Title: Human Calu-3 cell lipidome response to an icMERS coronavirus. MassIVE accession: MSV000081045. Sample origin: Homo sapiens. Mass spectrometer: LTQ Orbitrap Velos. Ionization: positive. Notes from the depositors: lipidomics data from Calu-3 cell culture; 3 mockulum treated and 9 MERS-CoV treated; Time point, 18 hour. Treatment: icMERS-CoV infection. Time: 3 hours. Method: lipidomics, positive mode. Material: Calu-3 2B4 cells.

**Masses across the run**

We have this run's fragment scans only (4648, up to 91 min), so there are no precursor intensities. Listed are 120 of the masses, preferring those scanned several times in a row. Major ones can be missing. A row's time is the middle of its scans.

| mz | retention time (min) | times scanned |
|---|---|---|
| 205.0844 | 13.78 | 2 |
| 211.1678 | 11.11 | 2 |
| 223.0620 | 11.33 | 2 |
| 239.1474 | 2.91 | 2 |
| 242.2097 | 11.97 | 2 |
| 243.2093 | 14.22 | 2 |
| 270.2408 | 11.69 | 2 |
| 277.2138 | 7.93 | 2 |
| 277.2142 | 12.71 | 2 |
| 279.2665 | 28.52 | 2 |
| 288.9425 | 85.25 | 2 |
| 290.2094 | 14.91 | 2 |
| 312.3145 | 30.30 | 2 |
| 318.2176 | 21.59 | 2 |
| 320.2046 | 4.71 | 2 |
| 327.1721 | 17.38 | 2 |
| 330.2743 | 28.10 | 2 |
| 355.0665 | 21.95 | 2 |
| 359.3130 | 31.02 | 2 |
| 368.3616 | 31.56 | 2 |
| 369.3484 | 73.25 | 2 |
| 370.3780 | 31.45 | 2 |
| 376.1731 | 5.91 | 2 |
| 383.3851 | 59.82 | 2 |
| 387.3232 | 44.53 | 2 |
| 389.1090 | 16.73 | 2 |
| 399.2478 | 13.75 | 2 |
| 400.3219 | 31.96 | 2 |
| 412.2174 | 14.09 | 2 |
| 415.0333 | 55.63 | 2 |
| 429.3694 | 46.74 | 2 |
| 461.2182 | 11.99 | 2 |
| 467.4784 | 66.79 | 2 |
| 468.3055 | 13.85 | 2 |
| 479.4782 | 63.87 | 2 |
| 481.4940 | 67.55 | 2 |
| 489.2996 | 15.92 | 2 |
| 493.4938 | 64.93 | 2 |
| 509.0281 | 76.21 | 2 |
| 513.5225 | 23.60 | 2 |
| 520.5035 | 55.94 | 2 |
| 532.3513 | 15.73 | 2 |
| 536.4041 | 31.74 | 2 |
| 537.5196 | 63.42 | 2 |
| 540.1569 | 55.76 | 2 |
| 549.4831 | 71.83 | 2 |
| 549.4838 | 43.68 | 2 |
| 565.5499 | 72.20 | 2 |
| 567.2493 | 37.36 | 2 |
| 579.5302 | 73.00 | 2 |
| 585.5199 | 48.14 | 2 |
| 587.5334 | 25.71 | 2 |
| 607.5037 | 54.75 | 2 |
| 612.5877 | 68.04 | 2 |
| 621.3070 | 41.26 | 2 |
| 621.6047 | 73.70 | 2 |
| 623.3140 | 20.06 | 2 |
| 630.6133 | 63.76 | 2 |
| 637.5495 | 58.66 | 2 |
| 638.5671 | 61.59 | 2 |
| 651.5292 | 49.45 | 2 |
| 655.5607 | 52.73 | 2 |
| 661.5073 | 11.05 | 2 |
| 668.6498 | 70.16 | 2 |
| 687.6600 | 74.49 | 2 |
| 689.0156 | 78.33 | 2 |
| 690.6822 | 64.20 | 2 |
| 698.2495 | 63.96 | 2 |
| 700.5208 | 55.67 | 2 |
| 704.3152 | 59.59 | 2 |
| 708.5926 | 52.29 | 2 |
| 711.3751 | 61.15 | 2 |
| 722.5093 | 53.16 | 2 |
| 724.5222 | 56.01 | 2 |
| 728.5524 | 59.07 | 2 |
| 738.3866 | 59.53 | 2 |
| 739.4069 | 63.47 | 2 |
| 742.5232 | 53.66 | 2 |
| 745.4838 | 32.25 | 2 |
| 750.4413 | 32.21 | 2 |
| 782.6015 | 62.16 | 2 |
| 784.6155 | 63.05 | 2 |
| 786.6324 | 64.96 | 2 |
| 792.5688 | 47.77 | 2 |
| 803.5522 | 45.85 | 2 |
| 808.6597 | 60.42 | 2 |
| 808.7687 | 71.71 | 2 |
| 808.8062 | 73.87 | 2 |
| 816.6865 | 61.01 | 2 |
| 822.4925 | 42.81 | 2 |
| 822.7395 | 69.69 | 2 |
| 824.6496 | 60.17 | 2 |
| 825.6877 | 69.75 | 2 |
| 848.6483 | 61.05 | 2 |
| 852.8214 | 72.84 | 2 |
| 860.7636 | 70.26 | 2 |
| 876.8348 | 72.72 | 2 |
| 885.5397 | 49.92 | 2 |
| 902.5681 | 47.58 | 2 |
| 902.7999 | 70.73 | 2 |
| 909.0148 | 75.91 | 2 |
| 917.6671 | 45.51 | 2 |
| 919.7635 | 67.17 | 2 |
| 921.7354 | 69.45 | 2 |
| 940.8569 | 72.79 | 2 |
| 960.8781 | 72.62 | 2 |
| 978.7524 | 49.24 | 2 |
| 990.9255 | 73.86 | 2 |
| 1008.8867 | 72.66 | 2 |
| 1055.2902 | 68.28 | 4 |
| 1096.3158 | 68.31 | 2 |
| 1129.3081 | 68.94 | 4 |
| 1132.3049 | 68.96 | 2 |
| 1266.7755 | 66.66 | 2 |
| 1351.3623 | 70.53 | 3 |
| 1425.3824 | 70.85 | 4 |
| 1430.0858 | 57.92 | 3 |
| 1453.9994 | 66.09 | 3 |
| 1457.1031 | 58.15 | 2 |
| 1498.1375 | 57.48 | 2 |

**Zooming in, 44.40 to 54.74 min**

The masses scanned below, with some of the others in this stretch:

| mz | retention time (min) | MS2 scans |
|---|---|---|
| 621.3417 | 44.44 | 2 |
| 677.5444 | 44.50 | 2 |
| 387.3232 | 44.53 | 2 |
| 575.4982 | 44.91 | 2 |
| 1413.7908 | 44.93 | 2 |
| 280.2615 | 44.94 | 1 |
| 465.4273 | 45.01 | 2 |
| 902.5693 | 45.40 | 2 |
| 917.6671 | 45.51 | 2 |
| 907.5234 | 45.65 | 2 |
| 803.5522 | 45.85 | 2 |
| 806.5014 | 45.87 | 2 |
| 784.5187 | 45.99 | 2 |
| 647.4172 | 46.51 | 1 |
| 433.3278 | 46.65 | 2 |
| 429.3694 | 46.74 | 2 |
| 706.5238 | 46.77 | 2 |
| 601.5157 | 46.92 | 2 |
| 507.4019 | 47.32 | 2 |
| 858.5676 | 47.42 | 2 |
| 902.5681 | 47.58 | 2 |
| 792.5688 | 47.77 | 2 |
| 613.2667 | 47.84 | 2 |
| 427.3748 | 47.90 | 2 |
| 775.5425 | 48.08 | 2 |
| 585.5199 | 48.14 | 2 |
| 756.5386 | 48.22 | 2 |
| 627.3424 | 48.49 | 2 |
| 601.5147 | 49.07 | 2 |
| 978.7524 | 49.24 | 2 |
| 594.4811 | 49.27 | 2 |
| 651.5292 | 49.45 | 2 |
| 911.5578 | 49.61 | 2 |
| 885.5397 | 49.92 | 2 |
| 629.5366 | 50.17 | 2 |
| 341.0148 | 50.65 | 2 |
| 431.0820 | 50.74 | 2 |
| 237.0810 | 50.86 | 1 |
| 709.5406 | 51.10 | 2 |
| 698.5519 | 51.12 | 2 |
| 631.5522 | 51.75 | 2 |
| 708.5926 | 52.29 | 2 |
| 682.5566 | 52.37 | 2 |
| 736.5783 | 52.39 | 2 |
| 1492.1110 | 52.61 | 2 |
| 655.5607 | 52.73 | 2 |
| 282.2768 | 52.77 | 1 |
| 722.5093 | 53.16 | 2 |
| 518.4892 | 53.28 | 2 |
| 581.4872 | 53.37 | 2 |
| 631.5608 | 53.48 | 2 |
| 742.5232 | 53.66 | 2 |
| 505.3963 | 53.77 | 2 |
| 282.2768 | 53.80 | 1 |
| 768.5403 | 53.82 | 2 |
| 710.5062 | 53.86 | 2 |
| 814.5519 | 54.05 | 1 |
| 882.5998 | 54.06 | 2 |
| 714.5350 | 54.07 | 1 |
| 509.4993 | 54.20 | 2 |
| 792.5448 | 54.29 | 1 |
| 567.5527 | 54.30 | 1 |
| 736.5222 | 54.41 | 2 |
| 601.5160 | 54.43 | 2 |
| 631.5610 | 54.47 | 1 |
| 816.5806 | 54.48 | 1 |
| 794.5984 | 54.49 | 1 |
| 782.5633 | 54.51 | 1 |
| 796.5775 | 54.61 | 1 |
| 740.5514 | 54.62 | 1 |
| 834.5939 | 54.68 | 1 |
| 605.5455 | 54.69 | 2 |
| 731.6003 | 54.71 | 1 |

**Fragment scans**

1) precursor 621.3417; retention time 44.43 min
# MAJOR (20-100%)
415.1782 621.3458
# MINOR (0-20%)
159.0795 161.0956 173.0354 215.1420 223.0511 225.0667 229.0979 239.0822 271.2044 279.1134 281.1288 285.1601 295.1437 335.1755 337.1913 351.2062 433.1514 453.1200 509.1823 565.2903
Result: Candidate ion formulas, none certain: C34H55O6P2+ 0.55. If right, neutral C34H54O6P2, [M+H]+. Assuming C34H55O6P2+: fragments: 415.1782 C20H33O5P2+, 351.2062 C20H32O3P+, 337.1913 C19H30O3P+, 335.1755 C19H28O3P+, 295.1437 C16H24O3P+, 285.1601 C15H26O3P+, 281.1288 C15H22O3P+, 279.1134 C15H20O3P+, 271.2044 C19H27O+, 239.0822 C12H16O3P+, 229.0979 C11H18O3P+, 225.0667 C11H14O3P+, 223.0511 C11H12O3P+, 215.1420 C15H19O+, 161.0956 C11H13O+. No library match.

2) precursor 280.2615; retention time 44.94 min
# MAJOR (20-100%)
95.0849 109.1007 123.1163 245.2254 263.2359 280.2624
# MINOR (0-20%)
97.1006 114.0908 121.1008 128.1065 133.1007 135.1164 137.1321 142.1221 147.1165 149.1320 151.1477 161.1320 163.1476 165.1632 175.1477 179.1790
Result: C18H34NO+; most likely C18H33NO as [M+H]+. No structure assigned. Class: Fatty Acyls.
Peak formulas, by exact mass:
  m/z 95.0849 C7H11+
  m/z 97.1006 C7H13+
  m/z 109.1007 C8H13+
  m/z 114.0908 C6H12NO+
  m/z 121.1008 C9H13+
  m/z 123.1163 C9H15+
  m/z 128.1065 C7H14NO+
  m/z 133.1007 C10H13+
  m/z 135.1164 C10H15+
  m/z 137.1321 C10H17+
  m/z 142.1221 C8H16NO+
  m/z 147.1165 C11H15+
  m/z 149.1320 C11H17+
  m/z 151.1477 C11H19+
  m/z 163.1476 C12H19+
  m/z 165.1632 C12H21+
  m/z 179.1790 C13H23+
  m/z 245.2254 C18H29+ (H2O + NH3 lost)
  m/z 263.2359 C18H31O+ (NH3 lost)
  m/z 280.2624 C18H34NO+ (precursor)

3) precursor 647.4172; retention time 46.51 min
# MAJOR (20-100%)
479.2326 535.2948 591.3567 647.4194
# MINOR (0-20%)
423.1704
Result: Losses from the precursor: C4H8 to 591.3567. Candidate ion formulas, none certain: C30H63O14+ 0.67. If right, neutral C30H62O14, [M+H]+. Assuming C30H63O14+: assigned product ions: 591.3567 C26H55O14+, 535.2948 C22H47O14+, 479.2326 C18H39O14+, 423.1704 C14H31O14+. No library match.

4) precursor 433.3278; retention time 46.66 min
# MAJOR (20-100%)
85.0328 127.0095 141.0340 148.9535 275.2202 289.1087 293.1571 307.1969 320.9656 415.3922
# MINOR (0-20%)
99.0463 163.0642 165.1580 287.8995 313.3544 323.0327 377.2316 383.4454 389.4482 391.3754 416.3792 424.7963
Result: Ion formula probably C27H45O4+. Some main peaks are unassigned, so the spectrum may be mixed.

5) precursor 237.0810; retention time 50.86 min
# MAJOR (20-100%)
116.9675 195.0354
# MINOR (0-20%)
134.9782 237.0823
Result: Likely inorganic or metal-containing ion.

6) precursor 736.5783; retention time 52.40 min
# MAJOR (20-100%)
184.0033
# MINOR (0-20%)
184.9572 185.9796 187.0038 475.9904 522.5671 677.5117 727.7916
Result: Ion formula probably C40H83NO8P+. This scan alone may not settle the call.

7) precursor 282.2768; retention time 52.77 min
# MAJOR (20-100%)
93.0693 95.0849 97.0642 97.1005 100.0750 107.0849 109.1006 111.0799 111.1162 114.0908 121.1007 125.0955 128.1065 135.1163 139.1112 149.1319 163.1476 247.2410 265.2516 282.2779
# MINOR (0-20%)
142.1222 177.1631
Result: A weak lead: FA 18:1 amide, C18H35NO, [M+H]+.
Peak formulas, by exact mass:
  m/z 93.0693 C7H9+
  m/z 95.0849 C7H11+
  m/z 97.0642 C6H9O+
  m/z 97.1005 C7H13+
  m/z 100.0750 C5H10NO+
  m/z 107.0849 C8H11+
  m/z 109.1006 C8H13+
  m/z 111.0799 C7H11O+
  m/z 111.1162 C8H15+
  m/z 114.0908 C6H12NO+
  m/z 121.1007 C9H13+
  m/z 125.0955 C8H13O+
  m/z 128.1065 C7H14NO+
  m/z 135.1163 C10H15+
  m/z 139.1112 C9H15O+
  m/z 142.1222 C8H16NO+
  m/z 149.1319 C11H17+
  m/z 247.2410 C18H31+ (H2O + NH3 lost)
  m/z 265.2516 C18H33O+ (NH3 lost)
  m/z 282.2779 C18H36NO+ (precursor)

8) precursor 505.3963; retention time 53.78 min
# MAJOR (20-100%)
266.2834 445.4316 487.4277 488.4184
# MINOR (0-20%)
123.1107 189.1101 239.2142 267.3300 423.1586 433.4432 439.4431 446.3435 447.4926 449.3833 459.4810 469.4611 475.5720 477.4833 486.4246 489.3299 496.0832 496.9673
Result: Ion formula probably C30H53N2O4+. This scan alone may not settle the call.

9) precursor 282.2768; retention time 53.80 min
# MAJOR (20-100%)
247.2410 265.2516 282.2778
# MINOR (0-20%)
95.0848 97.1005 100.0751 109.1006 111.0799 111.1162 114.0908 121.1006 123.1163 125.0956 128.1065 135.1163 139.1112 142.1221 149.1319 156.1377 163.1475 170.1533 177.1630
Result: A weak lead: FA 18:1 amide, C18H35NO, [M+H]+.
Peak formulas, by exact mass:
  m/z 95.0848 C7H11+
  m/z 97.1005 C7H13+
  m/z 100.0751 C5H10NO+
  m/z 109.1006 C8H13+
  m/z 111.0799 C7H11O+
  m/z 111.1162 C8H15+
  m/z 114.0908 C6H12NO+
  m/z 121.1006 C9H13+
  m/z 123.1163 C9H15+
  m/z 125.0956 C8H13O+
  m/z 128.1065 C7H14NO+
  m/z 135.1163 C10H15+
  m/z 139.1112 C9H15O+
  m/z 142.1221 C8H16NO+
  m/z 149.1319 C11H17+
  m/z 156.1377 C9H18NO+
  m/z 170.1533 C10H20NO+
  m/z 247.2410 C18H31+ (H2O + NH3 lost)
  m/z 265.2516 C18H33O+ (NH3 lost)
  m/z 282.2778 C18H36NO+ (precursor)

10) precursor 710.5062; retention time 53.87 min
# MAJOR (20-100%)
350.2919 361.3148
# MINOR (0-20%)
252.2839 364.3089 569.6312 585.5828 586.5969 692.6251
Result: Ion formula probably C40H73NO7P+. This scan alone may not settle the call.

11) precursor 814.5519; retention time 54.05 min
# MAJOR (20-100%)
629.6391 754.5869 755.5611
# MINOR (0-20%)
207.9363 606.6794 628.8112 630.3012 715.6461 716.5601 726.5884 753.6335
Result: Ion formula probably C44H81NO10P+. This scan alone may not settle the call. Some main peaks are unassigned, so the spectrum may be mixed.

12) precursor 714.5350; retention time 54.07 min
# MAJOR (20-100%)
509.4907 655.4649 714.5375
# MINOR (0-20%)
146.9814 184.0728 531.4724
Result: Probably PC O-30:0, C38H78NO7P, as [M+Na]+.
Peak formulas, by exact mass:
  m/z 146.9814 C2H5NaO4P+
  m/z 509.4907 C33H65O3+
  m/z 531.4724 C33H64NaO3+
  m/z 655.4649 C35H69NaO7P+ (C3H9N lost)
  m/z 714.5375 C38H78NNaO7P+ (precursor)

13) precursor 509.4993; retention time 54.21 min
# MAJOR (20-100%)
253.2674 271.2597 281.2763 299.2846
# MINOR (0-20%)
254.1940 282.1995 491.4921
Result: Composition C32H65N2O2+; not identified further. This scan alone may not settle the call. Some main peaks are unassigned, so the spectrum may be mixed.

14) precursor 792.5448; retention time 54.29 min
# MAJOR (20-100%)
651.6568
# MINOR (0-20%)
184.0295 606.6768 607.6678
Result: Ion formula probably C45H79NO8P+. This scan alone may not settle the call. Some main peaks are unassigned, so the spectrum may be mixed.

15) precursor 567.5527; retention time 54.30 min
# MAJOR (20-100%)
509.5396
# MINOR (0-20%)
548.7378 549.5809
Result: Likely inorganic or metal-containing ion. This scan alone may not settle the call.

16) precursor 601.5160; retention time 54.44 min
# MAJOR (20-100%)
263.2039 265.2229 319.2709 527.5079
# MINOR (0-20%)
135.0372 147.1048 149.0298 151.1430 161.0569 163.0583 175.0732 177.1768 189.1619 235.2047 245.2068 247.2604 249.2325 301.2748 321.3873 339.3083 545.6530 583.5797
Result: Ion formula probably C39H69O4+. This scan alone may not settle the call.

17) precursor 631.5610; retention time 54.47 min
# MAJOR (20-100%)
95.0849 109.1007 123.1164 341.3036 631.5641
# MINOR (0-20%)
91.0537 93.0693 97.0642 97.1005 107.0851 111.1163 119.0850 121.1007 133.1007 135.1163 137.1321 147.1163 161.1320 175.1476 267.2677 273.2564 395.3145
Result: C41H75O4+; most likely C41H76O5 as [M+H-H2O]+. No structure assigned.
Peak formulas, by exact mass:
  m/z 91.0537 C7H7+
  m/z 93.0693 C7H9+
  m/z 95.0849 C7H11+
  m/z 97.0642 C6H9O+
  m/z 97.1005 C7H13+
  m/z 107.0851 C8H11+
  m/z 109.1007 C8H13+
  m/z 111.1163 C8H15+
  m/z 119.0850 C9H11+
  m/z 121.1007 C9H13+
  m/z 123.1164 C9H15+
  m/z 133.1007 C10H13+
  m/z 135.1163 C10H15+
  m/z 137.1321 C10H17+
  m/z 147.1163 C11H15+
  m/z 161.1320 C12H17+
  m/z 175.1476 C13H19+
  m/z 267.2677 C18H35O+
  m/z 273.2564 C20H33+
  m/z 341.3036 C21H41O3+
  m/z 395.3145 C24H43O4+
  m/z 631.5641 C41H75O4+ (precursor)

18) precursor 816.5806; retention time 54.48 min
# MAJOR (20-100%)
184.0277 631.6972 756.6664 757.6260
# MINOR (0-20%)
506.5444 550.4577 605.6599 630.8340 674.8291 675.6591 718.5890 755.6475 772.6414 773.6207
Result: Ion formula probably C46H84NNaO7P+. Another ion of the same compound would help confirm this.

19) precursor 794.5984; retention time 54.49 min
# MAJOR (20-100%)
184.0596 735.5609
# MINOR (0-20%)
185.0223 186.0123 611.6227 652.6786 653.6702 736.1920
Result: A weak lead: PC 38:3, C46H86NO8P, [M+H-H2O]+. This scan alone may not settle the call.
Peak formulas, by exact mass:
  m/z 184.0596 C8H10NO4+

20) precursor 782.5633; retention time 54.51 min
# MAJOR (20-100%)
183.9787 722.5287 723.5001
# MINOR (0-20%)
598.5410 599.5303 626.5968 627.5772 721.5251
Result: Probably PC 36:4, C44H80NO8P, as [M+H]+.

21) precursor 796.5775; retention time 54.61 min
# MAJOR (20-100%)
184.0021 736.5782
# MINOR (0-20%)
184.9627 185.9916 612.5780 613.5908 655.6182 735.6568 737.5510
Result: Ion formula probably C45H83NO8P+.

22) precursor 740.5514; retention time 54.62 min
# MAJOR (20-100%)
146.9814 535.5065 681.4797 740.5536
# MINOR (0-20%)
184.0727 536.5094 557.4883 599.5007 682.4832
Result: A weak lead: PC O-32:1, C40H80NO7P, [M+Na]+.
Peak formulas, by exact mass:
  m/z 146.9814 C2H5NaO4P+
  m/z 535.5065 C35H67O3+
  m/z 557.4883 C35H66NaO3+
  m/z 681.4797 C37H71NaO7P+ (C3H9N lost)
  m/z 740.5536 C40H80NNaO7P+ (precursor)

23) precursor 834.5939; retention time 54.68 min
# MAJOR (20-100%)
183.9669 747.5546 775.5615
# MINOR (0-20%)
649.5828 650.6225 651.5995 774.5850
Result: Ion formula probably C48H85NO8P+. This scan alone may not settle the call. Some main peaks are unassigned, so the spectrum may be mixed.

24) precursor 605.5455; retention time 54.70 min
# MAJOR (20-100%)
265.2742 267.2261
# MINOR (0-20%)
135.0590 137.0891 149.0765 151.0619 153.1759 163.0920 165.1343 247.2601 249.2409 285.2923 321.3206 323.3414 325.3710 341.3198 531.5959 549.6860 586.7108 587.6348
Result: Composition C39H73O4+; not identified further. This scan alone may not settle the call.

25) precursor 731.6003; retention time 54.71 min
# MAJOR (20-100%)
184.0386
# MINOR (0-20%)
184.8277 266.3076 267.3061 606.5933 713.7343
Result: Composition C41H84N2O6P+; not identified further.

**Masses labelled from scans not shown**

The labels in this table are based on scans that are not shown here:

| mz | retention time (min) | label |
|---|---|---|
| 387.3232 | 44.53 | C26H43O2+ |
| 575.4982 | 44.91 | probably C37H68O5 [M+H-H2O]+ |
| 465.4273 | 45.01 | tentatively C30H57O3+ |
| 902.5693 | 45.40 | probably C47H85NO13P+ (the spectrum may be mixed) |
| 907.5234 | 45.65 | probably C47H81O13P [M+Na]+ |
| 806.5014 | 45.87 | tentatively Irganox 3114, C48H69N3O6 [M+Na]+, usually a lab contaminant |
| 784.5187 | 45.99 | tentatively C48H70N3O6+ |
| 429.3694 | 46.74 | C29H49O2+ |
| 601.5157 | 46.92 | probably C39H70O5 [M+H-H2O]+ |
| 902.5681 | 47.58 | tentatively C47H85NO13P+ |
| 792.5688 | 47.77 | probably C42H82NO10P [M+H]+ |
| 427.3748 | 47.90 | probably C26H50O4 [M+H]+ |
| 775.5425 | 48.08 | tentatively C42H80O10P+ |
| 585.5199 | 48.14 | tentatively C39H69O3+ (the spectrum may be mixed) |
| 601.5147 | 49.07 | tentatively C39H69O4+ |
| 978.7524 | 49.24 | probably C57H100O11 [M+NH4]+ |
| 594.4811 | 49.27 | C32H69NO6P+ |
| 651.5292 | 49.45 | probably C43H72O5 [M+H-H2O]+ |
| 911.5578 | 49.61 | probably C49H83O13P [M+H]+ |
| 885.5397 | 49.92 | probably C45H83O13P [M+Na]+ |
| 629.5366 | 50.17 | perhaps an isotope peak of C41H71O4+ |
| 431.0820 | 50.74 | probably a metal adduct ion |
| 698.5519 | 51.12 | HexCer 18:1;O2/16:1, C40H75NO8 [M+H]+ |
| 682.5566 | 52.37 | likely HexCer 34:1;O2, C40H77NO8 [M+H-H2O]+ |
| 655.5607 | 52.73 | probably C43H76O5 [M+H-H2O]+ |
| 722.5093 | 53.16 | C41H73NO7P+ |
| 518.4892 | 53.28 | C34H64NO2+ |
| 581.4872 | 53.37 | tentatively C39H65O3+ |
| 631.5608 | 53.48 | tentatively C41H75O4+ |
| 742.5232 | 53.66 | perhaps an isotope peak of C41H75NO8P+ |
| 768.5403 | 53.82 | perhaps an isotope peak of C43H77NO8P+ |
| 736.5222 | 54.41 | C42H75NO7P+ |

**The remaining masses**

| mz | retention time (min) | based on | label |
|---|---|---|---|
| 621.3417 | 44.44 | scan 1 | unknown |
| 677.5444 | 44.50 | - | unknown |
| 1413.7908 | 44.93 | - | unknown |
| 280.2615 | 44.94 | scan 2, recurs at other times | probably C18H33NO [M+H]+ (perhaps background, or a peak's tail) |
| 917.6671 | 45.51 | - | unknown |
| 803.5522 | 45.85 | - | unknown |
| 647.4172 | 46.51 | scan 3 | unknown |
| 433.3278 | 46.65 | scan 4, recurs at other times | tentatively C27H45O4+ (the spectrum may be mixed) (perhaps background, or a peak's tail) |
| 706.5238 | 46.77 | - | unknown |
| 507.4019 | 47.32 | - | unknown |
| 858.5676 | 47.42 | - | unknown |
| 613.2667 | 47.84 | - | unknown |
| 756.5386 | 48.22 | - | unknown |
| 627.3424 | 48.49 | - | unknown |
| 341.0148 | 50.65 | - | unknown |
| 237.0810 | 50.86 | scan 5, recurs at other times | probably an inorganic or metal-containing ion (perhaps background, or a peak's tail) |
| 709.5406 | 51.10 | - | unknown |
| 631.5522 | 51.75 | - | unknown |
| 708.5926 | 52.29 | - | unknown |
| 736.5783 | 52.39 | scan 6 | tentatively C40H83NO8P+ |
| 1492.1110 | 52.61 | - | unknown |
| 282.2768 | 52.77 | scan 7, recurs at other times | tentatively FA 18:1 amide, C18H35NO [M+H]+, usually a lab contaminant (perhaps background, or a peak's tail) |
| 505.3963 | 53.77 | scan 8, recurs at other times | tentatively C30H53N2O4+ (perhaps background, or a peak's tail) |
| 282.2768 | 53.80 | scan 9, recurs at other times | tentatively FA 18:1 amide, C18H35NO [M+H]+, usually a lab contaminant (perhaps background, or a peak's tail) |
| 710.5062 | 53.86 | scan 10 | tentatively C40H73NO7P+ |
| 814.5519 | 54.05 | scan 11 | tentatively C44H81NO10P+ (the spectrum may be mixed) |
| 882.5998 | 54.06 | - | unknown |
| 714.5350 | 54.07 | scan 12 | likely PC O-30:0, C38H78NO7P [M+Na]+ |
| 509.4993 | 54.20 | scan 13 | probably C32H65N2O2+ (the spectrum may be mixed) |
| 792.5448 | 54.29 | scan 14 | tentatively C45H79NO8P+ (the spectrum may be mixed) |
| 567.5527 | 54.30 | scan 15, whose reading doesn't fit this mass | unknown |
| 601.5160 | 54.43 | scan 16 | tentatively C39H69O4+ |
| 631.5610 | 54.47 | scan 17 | probably C41H76O5 [M+H-H2O]+ |
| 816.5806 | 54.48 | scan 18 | tentatively C46H84NNaO7P+ |
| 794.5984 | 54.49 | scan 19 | tentatively PC 38:3, C46H86NO8P [M+H-H2O]+ |
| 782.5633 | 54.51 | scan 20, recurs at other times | likely PC 36:4, C44H80NO8P [M+H]+ (perhaps background, or a peak's tail) |
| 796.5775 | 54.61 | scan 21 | tentatively C45H83NO8P+ |
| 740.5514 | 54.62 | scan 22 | tentatively PC O-32:1, C40H80NO7P [M+Na]+ |
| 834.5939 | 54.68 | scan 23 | tentatively C48H85NO8P+ (the spectrum may be mixed) |
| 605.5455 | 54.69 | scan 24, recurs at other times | probably C39H73O4+ (perhaps background, or a peak's tail) |
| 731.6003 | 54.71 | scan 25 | probably C41H84N2O6P+ |